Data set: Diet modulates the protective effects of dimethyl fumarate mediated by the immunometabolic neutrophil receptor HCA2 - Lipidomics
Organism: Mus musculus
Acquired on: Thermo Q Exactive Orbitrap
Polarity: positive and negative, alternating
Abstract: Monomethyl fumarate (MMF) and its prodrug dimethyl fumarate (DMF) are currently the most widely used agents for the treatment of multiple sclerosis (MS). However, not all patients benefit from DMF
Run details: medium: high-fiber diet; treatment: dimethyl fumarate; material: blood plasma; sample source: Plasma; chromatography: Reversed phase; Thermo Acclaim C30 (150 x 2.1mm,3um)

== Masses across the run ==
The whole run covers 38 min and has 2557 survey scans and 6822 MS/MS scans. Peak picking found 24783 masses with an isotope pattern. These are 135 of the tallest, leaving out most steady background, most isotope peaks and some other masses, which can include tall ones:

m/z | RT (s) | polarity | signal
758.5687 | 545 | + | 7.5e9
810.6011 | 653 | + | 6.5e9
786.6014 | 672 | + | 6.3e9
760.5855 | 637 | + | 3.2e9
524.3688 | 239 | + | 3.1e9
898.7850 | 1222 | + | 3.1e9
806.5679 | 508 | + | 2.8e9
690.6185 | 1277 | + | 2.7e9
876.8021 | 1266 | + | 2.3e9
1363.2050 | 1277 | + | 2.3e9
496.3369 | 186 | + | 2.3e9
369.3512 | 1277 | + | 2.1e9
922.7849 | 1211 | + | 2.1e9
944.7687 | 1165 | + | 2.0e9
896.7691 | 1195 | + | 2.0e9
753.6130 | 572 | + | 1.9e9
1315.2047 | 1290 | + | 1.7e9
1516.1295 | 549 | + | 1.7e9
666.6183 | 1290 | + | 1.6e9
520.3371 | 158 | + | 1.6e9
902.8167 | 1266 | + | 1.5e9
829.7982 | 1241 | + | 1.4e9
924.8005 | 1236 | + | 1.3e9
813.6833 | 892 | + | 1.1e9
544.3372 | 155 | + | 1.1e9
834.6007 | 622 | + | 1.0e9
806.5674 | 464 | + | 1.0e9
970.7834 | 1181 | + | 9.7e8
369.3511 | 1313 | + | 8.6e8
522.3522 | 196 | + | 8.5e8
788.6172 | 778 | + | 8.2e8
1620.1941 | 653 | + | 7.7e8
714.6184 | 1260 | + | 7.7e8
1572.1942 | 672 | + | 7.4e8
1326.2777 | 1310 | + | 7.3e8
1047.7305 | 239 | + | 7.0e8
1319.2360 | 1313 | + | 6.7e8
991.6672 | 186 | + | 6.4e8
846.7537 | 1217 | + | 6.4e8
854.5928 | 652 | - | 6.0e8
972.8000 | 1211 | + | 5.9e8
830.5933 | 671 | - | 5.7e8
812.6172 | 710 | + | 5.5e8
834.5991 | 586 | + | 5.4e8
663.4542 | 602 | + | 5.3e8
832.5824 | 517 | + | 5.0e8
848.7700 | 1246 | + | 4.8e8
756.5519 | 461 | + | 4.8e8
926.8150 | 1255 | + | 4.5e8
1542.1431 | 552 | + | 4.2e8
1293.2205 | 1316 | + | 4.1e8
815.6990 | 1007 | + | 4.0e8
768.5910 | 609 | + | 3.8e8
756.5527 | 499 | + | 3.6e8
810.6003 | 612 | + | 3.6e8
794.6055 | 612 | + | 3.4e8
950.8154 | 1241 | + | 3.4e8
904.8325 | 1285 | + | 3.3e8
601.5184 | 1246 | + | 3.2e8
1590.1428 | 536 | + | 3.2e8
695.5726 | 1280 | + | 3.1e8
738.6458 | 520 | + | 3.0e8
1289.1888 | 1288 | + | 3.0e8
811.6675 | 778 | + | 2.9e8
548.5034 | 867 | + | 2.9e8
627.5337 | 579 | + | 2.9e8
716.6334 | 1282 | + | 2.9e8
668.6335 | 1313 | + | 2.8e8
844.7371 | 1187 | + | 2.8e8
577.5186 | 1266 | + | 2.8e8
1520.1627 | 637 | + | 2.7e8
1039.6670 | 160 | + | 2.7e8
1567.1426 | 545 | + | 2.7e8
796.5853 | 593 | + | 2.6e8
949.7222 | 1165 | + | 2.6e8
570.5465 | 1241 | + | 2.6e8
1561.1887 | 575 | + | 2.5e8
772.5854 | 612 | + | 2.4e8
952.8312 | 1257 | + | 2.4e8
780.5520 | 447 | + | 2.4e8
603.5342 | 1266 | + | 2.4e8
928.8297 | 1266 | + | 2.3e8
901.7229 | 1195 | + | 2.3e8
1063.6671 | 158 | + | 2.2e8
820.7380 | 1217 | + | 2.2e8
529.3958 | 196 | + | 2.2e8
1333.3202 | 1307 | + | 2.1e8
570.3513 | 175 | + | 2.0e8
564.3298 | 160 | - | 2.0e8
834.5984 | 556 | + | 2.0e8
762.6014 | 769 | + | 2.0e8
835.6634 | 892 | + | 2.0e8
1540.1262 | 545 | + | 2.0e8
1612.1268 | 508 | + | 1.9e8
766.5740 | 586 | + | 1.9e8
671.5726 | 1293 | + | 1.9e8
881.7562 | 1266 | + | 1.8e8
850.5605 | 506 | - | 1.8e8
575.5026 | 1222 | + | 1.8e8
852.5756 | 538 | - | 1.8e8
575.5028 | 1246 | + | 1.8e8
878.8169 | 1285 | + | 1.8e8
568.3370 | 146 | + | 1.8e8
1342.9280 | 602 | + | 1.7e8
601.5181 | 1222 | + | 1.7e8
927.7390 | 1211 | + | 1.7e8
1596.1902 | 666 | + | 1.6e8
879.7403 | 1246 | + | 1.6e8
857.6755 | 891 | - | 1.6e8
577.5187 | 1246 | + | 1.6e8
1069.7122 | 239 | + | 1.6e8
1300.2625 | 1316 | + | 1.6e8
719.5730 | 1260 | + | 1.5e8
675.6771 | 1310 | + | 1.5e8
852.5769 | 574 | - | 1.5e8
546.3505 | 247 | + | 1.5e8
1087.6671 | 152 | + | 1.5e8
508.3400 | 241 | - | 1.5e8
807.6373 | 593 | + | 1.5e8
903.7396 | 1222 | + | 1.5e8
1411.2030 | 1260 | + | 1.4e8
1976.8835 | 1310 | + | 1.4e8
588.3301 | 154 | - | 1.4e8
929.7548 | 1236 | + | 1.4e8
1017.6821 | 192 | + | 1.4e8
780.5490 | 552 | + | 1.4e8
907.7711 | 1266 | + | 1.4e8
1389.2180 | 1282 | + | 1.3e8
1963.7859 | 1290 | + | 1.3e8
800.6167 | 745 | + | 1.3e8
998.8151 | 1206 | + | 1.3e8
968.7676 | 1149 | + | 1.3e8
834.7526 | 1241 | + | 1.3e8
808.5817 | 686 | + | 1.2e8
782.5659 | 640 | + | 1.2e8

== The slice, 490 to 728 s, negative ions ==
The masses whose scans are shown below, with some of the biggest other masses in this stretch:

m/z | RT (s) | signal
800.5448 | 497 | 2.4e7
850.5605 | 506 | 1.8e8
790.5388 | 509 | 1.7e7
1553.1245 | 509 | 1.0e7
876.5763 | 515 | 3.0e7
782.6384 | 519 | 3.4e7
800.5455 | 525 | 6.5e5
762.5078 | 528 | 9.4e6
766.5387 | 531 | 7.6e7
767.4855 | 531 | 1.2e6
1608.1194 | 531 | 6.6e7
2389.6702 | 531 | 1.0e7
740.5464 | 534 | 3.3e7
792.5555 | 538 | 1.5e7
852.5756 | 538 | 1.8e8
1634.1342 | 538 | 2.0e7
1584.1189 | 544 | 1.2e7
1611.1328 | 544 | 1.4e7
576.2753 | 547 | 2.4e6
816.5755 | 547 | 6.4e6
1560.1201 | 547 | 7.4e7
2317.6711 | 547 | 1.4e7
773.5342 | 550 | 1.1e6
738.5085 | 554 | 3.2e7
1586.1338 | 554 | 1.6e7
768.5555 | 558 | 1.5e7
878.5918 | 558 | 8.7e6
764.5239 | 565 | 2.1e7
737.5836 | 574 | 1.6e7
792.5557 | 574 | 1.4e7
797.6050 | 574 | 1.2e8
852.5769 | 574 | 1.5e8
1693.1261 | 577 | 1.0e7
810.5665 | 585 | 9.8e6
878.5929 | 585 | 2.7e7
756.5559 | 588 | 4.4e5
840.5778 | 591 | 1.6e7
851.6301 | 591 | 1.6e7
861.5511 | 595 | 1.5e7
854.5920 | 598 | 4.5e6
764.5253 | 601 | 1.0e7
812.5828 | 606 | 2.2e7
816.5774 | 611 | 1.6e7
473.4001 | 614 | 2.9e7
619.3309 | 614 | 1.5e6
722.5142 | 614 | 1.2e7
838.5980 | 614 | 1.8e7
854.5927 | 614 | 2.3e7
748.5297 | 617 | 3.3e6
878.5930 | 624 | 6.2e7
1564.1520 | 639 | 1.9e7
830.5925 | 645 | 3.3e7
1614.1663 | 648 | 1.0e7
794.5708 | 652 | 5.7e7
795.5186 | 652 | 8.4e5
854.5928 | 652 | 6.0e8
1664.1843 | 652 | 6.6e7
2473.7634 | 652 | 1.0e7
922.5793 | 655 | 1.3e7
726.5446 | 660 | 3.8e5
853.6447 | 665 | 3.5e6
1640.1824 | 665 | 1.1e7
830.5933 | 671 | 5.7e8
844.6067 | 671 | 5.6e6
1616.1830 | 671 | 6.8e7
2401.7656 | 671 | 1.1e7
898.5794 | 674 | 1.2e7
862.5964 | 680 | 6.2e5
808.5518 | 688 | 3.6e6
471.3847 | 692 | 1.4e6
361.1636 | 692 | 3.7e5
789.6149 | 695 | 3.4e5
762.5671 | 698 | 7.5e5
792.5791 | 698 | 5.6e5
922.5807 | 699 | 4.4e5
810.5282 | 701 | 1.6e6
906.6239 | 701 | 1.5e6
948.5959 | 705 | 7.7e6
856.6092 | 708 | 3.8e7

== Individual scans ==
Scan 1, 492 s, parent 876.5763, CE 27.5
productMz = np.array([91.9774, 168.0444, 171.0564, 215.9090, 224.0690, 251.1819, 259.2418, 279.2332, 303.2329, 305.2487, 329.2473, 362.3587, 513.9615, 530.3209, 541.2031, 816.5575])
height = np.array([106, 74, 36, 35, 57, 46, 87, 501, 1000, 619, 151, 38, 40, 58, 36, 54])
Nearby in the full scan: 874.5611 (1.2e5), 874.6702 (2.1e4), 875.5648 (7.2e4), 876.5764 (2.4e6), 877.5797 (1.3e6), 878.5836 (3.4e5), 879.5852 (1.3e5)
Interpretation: PC 20:3_20:4, C48H82NO8P, [M+HCOO]-; phosphatidylcholine by its class-specific fragments.
Peak assignments: 816.5575 = C47H79NO8P- loss of C2H4O2; 329.2473 = C22H33O2-; 305.2487 = C20H33O2-; 303.2329 = C20H31O2-; 279.2332 = C18H31O2-; 251.1819 = C19H23-; 224.0690 = C7H15NO5P-; 168.0444 = C4H11NO4P-

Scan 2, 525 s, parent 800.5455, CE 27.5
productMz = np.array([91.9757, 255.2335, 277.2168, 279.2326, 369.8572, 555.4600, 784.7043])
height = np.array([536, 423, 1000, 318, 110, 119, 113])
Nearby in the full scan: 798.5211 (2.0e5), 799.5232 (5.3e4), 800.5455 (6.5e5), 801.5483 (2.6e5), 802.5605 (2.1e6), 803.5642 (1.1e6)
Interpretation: Composition C43H79NO10P-; not identified further.
Peak assignments: 279.2326 = C18H31O2-; 277.2168 = C18H29O2-; 255.2335 = C16H31O2-

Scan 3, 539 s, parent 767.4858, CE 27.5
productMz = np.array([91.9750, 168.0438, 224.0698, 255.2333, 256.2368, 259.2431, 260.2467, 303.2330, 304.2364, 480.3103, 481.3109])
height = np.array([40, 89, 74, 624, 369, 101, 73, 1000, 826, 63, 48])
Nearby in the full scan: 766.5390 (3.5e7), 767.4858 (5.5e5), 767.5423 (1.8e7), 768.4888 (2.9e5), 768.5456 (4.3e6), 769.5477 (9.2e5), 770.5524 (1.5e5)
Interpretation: Composition C42H72O10P-; not identified further.
Peak assignments: 481.3109 = C27H46O5P-; 303.2330 = C20H31O2-; 259.2431 = C19H31-; 255.2333 = C16H31O2-

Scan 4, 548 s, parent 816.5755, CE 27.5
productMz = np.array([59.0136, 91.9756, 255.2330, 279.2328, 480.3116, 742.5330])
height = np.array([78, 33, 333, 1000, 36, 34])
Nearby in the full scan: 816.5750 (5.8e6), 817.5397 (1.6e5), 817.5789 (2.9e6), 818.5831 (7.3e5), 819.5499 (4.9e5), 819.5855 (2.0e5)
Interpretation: Likely formula C42H80NO8P ([M+CH3COO]-, ion C44H83NO10P-).
Peak assignments: 279.2328 = C18H31O2-; 255.2330 = C16H31O2-; 59.0136 = C2H3O2-

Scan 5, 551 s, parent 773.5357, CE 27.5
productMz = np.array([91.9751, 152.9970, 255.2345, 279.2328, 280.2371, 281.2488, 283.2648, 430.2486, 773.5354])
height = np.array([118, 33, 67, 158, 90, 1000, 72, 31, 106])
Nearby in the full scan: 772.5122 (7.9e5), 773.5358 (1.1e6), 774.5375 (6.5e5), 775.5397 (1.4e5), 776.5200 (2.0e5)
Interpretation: Fragments are those of a phosphatidylglycerol (or its isomer BMP). Mass fits PG 18:1_18:1, C42H79O10P, as [M-H]-.
Peak assignments: 773.5354 = C42H78O10P- (precursor); 283.2648 = C18H35O2-; 281.2488 = C18H33O2-; 279.2328 = C18H31O2-; 255.2345 = C16H31O2-

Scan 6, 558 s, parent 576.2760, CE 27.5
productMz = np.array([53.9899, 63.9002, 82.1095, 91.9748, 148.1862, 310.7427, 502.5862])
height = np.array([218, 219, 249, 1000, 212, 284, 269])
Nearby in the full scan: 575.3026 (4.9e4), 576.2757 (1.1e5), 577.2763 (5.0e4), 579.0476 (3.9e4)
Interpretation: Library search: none. Tentative formulas, best first: C37H38NO5-, score 0.11.

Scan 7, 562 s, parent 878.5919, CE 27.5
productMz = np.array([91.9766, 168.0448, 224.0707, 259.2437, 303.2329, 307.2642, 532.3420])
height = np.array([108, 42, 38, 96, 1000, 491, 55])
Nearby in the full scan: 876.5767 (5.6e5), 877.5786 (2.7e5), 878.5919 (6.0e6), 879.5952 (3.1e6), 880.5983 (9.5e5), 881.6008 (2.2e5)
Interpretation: Likely formula C48H84NO8P ([M+HCOO]-, ion C49H85NO10P-).
Peak assignments: 532.3420 = C27H51NO7P-; 307.2642 = C20H35O2-; 303.2329 = C20H31O2-; 259.2437 = C19H31-

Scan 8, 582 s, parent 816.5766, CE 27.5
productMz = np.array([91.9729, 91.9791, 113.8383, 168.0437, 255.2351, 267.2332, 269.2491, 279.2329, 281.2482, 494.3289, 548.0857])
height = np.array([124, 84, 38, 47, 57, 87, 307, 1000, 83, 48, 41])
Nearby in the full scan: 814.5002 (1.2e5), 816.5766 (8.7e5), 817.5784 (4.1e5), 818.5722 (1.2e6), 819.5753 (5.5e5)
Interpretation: Ion formula probably C44H83NO10P-.
Peak assignments: 494.3289 = C24H49NO7P-; 281.2482 = C18H33O2-; 279.2329 = C18H31O2-; 269.2491 = C17H33O2-; 267.2332 = C17H31O2-; 255.2351 = C16H31O2-; 168.0437 = C4H11NO4P-

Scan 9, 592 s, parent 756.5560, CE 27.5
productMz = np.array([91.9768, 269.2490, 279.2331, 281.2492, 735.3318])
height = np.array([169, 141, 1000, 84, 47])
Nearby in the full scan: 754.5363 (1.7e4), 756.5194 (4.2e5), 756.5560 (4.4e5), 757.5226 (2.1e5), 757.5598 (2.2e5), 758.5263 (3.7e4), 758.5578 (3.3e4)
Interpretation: Composition C42H79NO8P-; not identified further.
Peak assignments: 281.2492 = C18H33O2-; 279.2331 = C18H31O2-; 269.2490 = C17H33O2-

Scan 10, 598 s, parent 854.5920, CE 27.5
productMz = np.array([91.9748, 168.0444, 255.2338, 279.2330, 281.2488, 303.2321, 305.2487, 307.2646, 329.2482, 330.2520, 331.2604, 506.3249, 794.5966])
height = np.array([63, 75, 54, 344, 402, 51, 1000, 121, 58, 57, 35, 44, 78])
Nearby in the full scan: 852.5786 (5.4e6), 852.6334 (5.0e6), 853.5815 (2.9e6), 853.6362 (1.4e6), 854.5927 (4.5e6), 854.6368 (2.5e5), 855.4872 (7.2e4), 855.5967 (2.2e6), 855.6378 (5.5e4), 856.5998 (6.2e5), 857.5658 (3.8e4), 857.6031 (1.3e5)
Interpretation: Likely formula C46H84NO8P ([M+HCOO]-, ion C47H85NO10P-).
Peak assignments: 506.3249 = C25H49NO7P-; 329.2482 = C22H33O2-; 307.2646 = C20H35O2-; 305.2487 = C20H33O2-; 303.2321 = C20H31O2-; 281.2488 = C18H33O2-; 279.2330 = C18H31O2-; 255.2338 = C16H31O2-; 168.0444 = C4H11NO4P-

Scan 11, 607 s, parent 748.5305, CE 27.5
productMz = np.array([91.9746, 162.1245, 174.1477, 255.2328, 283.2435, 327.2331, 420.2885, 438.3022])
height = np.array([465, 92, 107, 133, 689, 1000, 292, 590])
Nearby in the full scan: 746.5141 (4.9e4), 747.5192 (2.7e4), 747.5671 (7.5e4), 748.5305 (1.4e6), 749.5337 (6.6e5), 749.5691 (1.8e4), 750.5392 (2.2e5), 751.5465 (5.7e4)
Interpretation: Composition C43H75NO7P-; not identified further. Class: Glycerophospholipids.
Peak assignments: 420.2885 = C21H43NO5P-; 283.2435 = C21H31-; 255.2328 = C16H31O2-

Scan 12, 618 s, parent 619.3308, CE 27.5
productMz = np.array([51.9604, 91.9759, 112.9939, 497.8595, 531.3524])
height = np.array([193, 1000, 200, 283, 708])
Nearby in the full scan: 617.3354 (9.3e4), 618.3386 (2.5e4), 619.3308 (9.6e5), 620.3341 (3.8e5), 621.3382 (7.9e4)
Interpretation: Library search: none. Tentative formulas, best first: C34H53O6P2-, score 0.26.

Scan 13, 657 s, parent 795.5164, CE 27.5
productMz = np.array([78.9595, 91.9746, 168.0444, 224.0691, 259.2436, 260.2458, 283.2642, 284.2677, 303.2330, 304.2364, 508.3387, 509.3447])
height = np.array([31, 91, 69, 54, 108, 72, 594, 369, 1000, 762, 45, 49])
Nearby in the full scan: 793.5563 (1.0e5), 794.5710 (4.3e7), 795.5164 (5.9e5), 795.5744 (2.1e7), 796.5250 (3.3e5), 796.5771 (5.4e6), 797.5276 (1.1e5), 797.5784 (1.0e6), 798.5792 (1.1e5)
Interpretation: Likely formula C44H77O10P ([M-H]-, ion C44H76O10P-).
Peak assignments: 509.3447 = C29H50O5P-; 303.2330 = C20H31O2-; 283.2642 = C18H35O2-; 259.2436 = C19H31-

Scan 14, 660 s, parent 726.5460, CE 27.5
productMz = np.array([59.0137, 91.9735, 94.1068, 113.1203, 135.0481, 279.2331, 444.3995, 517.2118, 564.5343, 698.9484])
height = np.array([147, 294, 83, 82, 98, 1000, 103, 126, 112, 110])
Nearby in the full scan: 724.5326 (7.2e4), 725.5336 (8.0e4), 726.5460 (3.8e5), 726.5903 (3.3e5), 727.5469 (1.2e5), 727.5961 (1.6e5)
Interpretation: Probably PE O-36:3, C41H78NO7P, as [M-H]-.
Peak assignments: 564.5343 = C36H70NO3- loss of C5H7O4P; 279.2331 = C18H31O2-; 59.0137 = C2H3O2-

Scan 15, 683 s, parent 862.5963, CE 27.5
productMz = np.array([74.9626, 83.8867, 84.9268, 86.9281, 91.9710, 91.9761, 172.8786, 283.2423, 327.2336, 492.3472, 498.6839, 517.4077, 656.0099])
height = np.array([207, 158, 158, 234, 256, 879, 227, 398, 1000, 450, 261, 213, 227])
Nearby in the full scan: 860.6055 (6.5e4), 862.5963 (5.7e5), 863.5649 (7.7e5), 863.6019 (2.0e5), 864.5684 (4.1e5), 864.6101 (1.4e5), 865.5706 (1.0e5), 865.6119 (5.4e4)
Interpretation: Probably PC O-40:7, C48H84NO7P, as [M+HCOO]-.
Peak assignments: 283.2423 = C21H31-

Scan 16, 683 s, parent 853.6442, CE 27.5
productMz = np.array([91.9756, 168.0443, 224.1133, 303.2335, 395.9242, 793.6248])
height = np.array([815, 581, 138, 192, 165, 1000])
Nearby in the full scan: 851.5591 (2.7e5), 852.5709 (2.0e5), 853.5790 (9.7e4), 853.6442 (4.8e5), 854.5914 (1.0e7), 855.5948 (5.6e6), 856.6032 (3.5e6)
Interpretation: Ion formula probably C48H90N2O8P-.
Peak assignments: 793.6248 = C46H86N2O6P- loss of C2H4O2; 303.2335 = C20H31O2-; 168.0443 = C4H11NO4P-

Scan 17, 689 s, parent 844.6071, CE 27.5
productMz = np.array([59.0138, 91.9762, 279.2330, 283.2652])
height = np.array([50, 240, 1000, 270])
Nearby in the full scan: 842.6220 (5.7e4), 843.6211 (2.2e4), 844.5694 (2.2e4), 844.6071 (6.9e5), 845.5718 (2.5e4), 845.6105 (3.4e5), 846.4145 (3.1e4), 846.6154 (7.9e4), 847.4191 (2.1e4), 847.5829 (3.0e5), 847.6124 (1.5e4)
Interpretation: Composition C46H87NO10P-; not identified further. Class: Glycerophospholipids.
Peak assignments: 283.2652 = C18H35O2-; 279.2330 = C18H31O2-; 59.0138 = C2H3O2-

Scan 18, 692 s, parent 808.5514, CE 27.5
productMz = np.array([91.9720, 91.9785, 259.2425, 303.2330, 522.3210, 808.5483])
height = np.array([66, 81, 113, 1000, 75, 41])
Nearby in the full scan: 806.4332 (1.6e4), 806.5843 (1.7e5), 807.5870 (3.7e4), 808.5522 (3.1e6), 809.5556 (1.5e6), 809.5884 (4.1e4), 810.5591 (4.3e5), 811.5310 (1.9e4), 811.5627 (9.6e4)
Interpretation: Likely formula C45H80NO9P ([M-H]-, ion C45H79NO9P-).
Possible structures for C45H80NO9P [M-H]- (probability): CCCCCC=CCC=CCC=CCC=CCCCC(=O)OC(COC(C)=O)COP(=O)(O)OCCNC(=O)CCCCCCCCCCCCCCCCC 0.19; CCCCCC=CCC=CCC=CCC=CCCCC(=O)OCC(COP(=O)(O)OCCNC(=O)CCCCCCCCCCCCCCCCC)OC(C)=O 0.12; CCCCCC=CCC=CCC=CCC=CCCCC(=O)OCC(COP(=O)(O)OCCNC(=O)CCCCCCC)OC(=O)CCCCCCCCCCC 0.03; CCCCCC=CCC=CCC=CCC=CCCCC(=O)OCC(COP(=O)(O)OCCNC(=O)CCCCC)OC(=O)CCCCCCCCCCCCC 0.03; other 0.63
Peak assignments: 808.5483 = C45H79NO9P- (precursor); 522.3210 = C25H49NO8P-; 303.2330 = C20H31O2-; 259.2425 = C19H31-

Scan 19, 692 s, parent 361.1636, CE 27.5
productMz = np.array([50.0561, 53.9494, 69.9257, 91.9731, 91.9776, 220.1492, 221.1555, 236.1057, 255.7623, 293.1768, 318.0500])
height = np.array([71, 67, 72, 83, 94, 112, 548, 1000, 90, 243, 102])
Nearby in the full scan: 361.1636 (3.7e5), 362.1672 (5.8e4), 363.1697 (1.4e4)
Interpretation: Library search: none. Tentative formulas, best first: C20H25O6-, score 0.29.

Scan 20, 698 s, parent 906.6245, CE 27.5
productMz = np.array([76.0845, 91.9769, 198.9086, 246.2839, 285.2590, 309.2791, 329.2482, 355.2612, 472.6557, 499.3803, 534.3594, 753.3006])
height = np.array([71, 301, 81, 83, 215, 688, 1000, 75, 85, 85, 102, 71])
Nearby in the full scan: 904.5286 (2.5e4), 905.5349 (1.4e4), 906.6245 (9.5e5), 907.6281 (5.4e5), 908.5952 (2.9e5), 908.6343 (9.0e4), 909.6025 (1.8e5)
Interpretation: Lipid PC 42:6 (C50H88NO8P, [M+HCOO]-); chains and positions are not fixed. A better scan would help confirm this.
Peak assignments: 534.3594 = C27H53NO7P-; 355.2612 = C17H40O5P-; 329.2482 = C22H33O2-; 309.2791 = C20H37O2-; 285.2590 = C21H33-

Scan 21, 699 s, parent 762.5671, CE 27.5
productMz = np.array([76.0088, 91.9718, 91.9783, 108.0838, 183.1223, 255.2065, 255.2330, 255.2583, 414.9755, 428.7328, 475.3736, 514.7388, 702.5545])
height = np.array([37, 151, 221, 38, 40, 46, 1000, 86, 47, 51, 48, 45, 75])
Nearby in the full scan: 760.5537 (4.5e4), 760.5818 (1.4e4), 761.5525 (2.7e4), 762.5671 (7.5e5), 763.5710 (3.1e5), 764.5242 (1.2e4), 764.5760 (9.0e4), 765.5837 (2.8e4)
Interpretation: Likely formula C40H80NO7P ([M+HCOO]-, ion C41H81NO9P-). A better scan would help confirm this.
Peak assignments: 255.2330 = C16H31O2-

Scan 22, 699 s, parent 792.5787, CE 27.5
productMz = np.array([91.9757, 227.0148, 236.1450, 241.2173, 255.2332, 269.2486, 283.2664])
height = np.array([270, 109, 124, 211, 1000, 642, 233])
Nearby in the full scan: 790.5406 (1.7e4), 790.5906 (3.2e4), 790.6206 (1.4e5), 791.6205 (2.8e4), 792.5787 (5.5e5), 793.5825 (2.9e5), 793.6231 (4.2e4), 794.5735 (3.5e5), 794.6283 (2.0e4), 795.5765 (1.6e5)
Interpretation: Tentatively the lipid PC 33:0 (C41H82NO8P, [M+HCOO]-). A better scan would help confirm this.
Peak assignments: 283.2664 = C18H35O2-; 269.2486 = C17H33O2-; 255.2332 = C16H31O2-; 241.2173 = C15H29O2-; 236.1450 = C17H18N-

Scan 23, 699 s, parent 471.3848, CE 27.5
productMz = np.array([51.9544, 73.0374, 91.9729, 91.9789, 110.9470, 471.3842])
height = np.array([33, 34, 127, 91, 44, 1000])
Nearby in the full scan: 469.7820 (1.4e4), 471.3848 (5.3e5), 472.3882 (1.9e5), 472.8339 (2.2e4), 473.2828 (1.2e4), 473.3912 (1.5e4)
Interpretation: Ion formula probably C31H51O3-.

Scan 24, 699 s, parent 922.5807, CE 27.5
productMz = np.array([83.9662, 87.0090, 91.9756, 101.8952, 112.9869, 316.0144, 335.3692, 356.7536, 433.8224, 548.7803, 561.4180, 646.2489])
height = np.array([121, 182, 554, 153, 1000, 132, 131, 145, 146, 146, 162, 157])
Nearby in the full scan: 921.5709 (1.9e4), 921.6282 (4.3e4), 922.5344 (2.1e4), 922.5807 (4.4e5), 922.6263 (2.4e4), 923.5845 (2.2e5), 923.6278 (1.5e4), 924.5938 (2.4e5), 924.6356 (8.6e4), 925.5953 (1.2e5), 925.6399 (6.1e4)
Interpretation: Ion formula probably C48H86NNaO12P-. Another ion of the same compound would help confirm this.
Peak assignments: 335.3692 = C24H47-; 112.9869 = C2H2NaO4-; 87.0090 = C3H3O3-

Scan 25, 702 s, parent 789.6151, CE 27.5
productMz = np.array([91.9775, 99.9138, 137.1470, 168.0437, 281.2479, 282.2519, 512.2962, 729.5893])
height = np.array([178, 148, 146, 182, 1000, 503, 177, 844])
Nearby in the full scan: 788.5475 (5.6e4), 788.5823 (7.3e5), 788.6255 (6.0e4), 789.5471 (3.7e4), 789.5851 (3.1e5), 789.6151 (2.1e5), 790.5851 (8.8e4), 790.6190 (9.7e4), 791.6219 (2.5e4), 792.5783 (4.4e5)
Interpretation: Ion formula probably C43H86N2O8P-. The spectrum may be mixed.
Peak assignments: 729.5893 = C41H82N2O6P- loss of C2H4O2; 281.2479 = C18H33O2-; 168.0437 = C4H11NO4P-

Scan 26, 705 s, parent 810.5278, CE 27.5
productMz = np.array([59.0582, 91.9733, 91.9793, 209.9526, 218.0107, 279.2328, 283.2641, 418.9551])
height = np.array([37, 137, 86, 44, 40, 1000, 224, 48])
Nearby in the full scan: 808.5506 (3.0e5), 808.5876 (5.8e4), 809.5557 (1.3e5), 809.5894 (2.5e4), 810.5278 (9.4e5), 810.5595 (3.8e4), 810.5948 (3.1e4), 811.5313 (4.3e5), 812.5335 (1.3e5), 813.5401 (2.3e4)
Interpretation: Ion formula probably C44H77NO10P-. A better scan would help confirm this.
Peak assignments: 283.2641 = C18H35O2-; 279.2328 = C18H31O2-

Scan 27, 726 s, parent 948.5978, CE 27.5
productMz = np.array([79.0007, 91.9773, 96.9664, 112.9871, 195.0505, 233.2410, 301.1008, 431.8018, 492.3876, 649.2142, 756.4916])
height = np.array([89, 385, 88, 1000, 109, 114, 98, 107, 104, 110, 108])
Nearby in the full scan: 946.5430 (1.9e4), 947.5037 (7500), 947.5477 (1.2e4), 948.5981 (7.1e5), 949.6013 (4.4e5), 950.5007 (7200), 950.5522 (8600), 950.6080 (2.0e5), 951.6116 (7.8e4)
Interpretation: Ion formula probably C52H87NO12P-.

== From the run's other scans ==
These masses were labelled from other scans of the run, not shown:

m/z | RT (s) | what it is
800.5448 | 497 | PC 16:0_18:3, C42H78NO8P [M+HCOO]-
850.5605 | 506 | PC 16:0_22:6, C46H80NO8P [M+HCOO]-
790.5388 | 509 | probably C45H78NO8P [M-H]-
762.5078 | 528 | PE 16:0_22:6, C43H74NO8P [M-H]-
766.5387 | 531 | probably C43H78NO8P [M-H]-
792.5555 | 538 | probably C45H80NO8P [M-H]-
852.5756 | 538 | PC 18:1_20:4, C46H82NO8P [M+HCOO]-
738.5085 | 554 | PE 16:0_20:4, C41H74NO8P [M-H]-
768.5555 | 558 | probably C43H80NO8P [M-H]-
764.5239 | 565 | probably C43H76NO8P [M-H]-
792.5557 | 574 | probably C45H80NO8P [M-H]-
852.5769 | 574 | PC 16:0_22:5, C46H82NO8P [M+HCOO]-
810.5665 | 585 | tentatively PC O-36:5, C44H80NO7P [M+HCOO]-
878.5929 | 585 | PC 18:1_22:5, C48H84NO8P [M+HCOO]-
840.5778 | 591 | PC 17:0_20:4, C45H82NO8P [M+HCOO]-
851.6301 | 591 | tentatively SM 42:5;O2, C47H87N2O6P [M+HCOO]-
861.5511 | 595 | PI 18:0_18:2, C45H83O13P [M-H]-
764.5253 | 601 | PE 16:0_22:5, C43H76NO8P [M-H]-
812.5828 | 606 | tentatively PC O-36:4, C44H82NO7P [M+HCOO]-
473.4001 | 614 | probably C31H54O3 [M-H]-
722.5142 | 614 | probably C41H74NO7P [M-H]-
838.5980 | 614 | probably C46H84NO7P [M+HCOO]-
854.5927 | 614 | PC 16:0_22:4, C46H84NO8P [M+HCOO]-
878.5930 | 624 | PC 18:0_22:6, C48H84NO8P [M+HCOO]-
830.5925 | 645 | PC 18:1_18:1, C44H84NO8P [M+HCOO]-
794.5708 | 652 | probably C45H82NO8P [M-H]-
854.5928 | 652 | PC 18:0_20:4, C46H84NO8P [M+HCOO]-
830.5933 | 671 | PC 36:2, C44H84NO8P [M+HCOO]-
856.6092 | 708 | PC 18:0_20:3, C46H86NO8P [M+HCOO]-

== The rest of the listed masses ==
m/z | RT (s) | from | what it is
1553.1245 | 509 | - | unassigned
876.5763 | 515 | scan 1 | PC 20:3_20:4, C48H82NO8P [M+HCOO]-
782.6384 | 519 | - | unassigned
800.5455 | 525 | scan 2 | C43H79NO10P-
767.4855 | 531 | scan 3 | C42H72O10P-
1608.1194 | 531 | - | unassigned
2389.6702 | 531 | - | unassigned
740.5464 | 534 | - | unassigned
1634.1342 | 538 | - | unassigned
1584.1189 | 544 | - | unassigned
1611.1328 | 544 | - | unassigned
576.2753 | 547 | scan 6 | unassigned
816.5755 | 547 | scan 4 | probably C42H80NO8P [M+CH3COO]-
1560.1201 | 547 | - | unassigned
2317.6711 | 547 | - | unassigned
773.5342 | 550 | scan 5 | PG 18:1_18:1 or its isomer BMP, C42H79O10P [M-H]-
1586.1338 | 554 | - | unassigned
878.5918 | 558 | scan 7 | probably C48H84NO8P [M+HCOO]-
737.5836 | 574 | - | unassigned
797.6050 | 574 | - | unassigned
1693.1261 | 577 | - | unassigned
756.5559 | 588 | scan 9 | C42H79NO8P-
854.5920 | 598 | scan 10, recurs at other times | probably C46H84NO8P [M+HCOO]- (perhaps background, or a peak's tail)
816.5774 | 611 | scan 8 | tentatively C44H83NO10P-
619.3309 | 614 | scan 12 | unassigned
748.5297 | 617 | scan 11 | C43H75NO7P-
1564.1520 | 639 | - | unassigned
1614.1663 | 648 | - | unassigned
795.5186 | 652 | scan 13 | probably C44H77O10P [M-H]-
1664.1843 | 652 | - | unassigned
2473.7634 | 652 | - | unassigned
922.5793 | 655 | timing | probably [M+HCOO+HCOONa]- of the molecule that gives 854.5928 (PC 18:0_20:4)
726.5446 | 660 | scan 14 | likely PE O-36:3, C41H78NO7P [M-H]-
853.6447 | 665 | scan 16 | tentatively C48H90N2O8P-
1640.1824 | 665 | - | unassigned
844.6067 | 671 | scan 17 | C46H87NO10P-
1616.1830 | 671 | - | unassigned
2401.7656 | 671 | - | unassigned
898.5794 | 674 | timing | probably [M+HCOO+HCOONa]- of the molecule that gives 830.5933 (PC 36:2)
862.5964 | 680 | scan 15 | likely PC O-40:7, C48H84NO7P [M+HCOO]-
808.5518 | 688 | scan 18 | probably C45H80NO9P [M-H]-
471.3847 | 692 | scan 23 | tentatively C31H51O3-
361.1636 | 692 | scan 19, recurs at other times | unassigned (perhaps background, or a peak's tail)
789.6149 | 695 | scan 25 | tentatively C43H86N2O8P- (the spectrum may be mixed)
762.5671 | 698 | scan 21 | probably C40H80NO7P [M+HCOO]-
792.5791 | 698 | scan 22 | tentatively PC 33:0, C41H82NO8P [M+HCOO]-
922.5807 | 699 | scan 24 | tentatively C48H86NNaO12P-
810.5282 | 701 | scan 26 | tentatively C44H77NO10P-
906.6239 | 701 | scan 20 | likely PC 42:6, C50H88NO8P [M+HCOO]-
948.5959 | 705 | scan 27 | tentatively C52H87NO12P-

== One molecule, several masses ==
- At 652 s, 2 masses probably come from one molecule, PC 18:0_20:4 (C46H84NO8P): 854.5928 [M+HCOO]- and 922.5793 [M+HCOO+HCOONa]-.
- At 671 s, 2 masses probably come from one molecule, PC 36:2 (C44H84NO8P): 830.5933 [M+HCOO]- and 898.5794 [M+HCOO+HCOONa]-.